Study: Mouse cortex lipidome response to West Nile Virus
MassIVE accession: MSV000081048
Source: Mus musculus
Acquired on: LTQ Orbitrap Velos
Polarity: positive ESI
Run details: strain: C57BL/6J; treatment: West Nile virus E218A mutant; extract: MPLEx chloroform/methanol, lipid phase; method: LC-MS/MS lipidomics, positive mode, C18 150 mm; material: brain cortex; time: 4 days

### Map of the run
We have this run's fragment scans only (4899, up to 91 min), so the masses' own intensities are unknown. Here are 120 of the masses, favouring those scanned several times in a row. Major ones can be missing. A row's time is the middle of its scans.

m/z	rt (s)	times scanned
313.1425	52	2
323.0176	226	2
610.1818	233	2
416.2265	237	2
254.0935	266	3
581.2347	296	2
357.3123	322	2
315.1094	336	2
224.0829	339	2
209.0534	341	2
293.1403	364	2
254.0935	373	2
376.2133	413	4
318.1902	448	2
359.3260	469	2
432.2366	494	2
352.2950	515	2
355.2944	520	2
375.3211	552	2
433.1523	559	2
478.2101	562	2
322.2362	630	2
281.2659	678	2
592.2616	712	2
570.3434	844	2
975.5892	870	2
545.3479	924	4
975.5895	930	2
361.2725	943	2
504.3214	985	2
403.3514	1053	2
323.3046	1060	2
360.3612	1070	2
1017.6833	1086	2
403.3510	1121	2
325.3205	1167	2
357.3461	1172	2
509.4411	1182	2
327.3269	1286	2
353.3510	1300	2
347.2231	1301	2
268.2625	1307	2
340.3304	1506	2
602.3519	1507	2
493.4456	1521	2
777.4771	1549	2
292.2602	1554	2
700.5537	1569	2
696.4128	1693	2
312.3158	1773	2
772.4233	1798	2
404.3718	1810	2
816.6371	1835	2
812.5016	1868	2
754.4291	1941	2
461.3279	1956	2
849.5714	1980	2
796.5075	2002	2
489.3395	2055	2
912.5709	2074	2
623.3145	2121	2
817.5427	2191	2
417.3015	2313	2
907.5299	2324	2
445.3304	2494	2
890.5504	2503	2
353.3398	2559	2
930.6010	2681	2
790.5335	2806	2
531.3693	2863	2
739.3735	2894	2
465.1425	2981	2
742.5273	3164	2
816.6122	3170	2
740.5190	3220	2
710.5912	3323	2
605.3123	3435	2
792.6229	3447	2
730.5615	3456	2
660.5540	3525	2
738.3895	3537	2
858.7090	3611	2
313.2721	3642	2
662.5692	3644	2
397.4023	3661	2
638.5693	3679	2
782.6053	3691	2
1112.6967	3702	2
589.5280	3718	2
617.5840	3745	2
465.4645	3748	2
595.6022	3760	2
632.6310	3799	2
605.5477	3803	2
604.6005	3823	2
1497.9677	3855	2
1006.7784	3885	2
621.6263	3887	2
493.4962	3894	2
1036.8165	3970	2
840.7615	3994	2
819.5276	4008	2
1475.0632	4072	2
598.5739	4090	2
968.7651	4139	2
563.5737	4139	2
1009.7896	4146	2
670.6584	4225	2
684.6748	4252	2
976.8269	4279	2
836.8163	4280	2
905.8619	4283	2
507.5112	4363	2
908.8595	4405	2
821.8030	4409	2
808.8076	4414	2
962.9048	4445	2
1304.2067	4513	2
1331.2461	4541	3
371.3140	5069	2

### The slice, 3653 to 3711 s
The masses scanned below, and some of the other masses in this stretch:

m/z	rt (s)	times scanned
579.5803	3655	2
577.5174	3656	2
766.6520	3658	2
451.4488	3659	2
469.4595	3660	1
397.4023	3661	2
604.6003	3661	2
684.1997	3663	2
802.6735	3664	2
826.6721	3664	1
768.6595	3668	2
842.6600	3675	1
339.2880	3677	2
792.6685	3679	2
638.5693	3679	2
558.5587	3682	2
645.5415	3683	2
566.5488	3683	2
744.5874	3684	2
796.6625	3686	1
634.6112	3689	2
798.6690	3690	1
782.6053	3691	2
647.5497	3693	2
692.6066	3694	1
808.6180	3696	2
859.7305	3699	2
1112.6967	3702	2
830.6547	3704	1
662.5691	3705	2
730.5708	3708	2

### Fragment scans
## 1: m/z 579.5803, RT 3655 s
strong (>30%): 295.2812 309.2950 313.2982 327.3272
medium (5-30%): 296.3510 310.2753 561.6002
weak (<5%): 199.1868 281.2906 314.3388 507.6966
Composition C37H75N2O2+; not identified further. This scan alone may not settle the call. Some main peaks are unassigned, so the spectrum may be mixed.

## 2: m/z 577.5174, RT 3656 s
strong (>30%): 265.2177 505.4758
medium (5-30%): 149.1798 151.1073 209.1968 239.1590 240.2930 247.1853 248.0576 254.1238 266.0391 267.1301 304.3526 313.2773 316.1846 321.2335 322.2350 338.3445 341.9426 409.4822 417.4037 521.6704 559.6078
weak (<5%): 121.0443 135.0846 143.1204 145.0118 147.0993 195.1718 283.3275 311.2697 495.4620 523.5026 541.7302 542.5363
Best ion formula, uncertain: C37H69O4+. This scan alone may not settle the call.

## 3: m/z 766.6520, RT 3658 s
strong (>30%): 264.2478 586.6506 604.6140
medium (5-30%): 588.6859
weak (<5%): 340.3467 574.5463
Composition C46H88NO7+; not identified further. This scan alone may not settle the call.

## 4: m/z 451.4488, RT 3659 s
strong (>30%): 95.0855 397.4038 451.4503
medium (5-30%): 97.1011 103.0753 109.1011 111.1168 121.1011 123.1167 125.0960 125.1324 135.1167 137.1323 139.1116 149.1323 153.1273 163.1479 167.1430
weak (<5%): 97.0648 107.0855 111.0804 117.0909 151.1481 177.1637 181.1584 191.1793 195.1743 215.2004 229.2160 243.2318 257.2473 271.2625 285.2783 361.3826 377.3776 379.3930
Best ion formula, uncertain: C30H59O2+. Another ion of the same compound would help confirm this. Estimated probability 0.72.
Peaks: m/z 95.0855 C7H11+; m/z 97.0648 C6H9O+; m/z 97.1011 C7H13+; m/z 103.0753 C5H11O2+; m/z 107.0855 C8H11+; m/z 109.1011 C8H13+; m/z 111.0804 C7H11O+; m/z 111.1168 C8H15+; m/z 117.0909 C6H13O2+; m/z 121.1011 C9H13+; m/z 123.1167 C9H15+; m/z 125.0960 C8H13O+; m/z 125.1324 C9H17+; m/z 135.1167 C10H15+; m/z 137.1323 C10H17+; m/z 139.1116 C9H15O+; m/z 149.1323 C11H17+; m/z 151.1481 C11H19+; m/z 153.1273 C10H17O+; m/z 163.1479 C12H19+; m/z 167.1430 C11H19O+; m/z 177.1637 C13H21+; m/z 181.1584 C12H21O+; m/z 191.1793 C14H23+; m/z 243.2318 C15H31O2+; m/z 257.2473 C16H33O2+; m/z 271.2625 C17H35O2+; m/z 285.2783 C18H37O2+; m/z 377.3776 C26H49O+ (C4H10O lost); m/z 379.3930 C26H51O+ (C4H8O lost); m/z 397.4038 C26H53O2+ (C4H6 lost); m/z 451.4503 C30H59O2+ precursor

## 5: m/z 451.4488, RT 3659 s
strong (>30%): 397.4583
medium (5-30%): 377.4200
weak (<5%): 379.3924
Best ion formula, uncertain: C30H59O2+. Another ion of the same compound would help confirm this. Some main peaks are unassigned, so the spectrum may be mixed.

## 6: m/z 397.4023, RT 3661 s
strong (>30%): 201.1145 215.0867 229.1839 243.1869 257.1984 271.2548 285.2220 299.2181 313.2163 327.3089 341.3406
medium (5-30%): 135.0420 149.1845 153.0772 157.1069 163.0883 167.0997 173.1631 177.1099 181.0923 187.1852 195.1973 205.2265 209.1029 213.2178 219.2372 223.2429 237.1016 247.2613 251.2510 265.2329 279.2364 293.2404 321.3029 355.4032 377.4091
Best ion formula, uncertain: C26H53O2+. Some main peaks are unassigned, so the spectrum may be mixed.

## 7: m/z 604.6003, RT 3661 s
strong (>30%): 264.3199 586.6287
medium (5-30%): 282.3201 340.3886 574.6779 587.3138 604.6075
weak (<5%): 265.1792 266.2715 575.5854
Best ion formula, uncertain: C40H78NO2+. This scan alone may not settle the call. Some main peaks are unassigned, so the spectrum may be mixed.

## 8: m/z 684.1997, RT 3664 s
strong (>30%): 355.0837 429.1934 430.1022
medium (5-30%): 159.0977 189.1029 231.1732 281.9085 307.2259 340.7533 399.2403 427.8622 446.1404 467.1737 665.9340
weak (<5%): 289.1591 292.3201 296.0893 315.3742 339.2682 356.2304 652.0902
Likely siloxane background ion. This scan alone may not settle the call. Estimated probability 0.93.

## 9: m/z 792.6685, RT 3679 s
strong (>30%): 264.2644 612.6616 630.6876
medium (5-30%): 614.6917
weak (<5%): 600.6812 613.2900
Composition C48H90NO7+; not identified further. This scan alone may not settle the call.

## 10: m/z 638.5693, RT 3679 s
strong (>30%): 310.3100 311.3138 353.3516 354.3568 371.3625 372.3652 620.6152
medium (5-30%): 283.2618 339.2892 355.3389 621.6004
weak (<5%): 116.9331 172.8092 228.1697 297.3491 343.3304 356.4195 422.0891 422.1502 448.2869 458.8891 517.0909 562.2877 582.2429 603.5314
Best ion formula, uncertain: C39H76NO5+.

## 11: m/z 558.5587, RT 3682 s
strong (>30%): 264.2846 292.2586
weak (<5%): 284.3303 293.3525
Composition C38H72NO+; not identified further. This scan alone may not settle the call. Some main peaks are unassigned, so the spectrum may be mixed.

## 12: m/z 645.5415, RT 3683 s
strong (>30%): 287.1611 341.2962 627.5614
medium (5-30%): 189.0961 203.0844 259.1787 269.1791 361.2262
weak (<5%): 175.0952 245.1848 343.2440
Best ion formula, uncertain: C41H73O5+. This scan alone may not settle the call. Some main peaks are unassigned, so the spectrum may be mixed.

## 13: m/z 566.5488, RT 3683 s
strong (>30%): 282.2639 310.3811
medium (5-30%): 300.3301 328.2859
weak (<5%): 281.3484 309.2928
Composition C36H72NO3+; not identified further. This scan alone may not settle the call. Some main peaks are unassigned, so the spectrum may be mixed.

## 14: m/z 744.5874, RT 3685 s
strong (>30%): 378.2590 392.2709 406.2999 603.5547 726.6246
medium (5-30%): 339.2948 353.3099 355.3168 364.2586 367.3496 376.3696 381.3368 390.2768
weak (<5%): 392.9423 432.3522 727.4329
Best ion formula, uncertain: C42H83NO7P+. Estimated probability 0.76. Likely class: Glycerophospholipids.
Peaks: m/z 364.2586 C22H36O4+•; m/z 381.3368 C24H45O3+

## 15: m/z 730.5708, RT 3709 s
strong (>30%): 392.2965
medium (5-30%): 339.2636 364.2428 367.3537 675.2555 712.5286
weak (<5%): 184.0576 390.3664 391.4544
Composition C41H81NO7P+; not identified further. This scan alone may not settle the call.

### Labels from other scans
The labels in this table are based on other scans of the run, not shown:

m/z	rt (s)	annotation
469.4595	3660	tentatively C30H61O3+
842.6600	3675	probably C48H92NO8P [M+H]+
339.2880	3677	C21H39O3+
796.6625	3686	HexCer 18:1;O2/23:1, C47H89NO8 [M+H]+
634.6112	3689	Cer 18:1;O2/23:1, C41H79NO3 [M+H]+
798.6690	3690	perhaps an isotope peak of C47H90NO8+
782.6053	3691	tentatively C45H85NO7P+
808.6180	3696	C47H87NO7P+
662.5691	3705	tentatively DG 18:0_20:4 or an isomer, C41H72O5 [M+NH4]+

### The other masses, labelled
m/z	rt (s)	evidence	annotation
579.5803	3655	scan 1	probably C37H75N2O2+ (the spectrum may be mixed)
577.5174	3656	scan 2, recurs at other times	tentatively C37H69O4+ (perhaps background, or a peak's tail)
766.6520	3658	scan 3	probably C46H88NO7+
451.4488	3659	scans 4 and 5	tentatively C30H59O2+
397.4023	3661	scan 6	tentatively C26H53O2+ (the spectrum may be mixed)
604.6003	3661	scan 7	tentatively C40H78NO2+ (the spectrum may be mixed)
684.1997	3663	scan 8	probably a siloxane background ion
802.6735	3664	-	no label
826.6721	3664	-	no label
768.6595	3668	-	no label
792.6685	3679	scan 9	probably C48H90NO7+
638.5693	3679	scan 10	tentatively C39H76NO5+
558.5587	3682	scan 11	probably C38H72NO+ (the spectrum may be mixed)
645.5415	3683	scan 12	tentatively C41H73O5+ (the spectrum may be mixed)
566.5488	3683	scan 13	probably C36H72NO3+ (the spectrum may be mixed)
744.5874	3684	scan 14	tentatively C42H83NO7P+
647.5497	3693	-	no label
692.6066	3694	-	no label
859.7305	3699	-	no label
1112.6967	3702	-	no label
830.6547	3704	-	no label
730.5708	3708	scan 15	probably C41H81NO7P+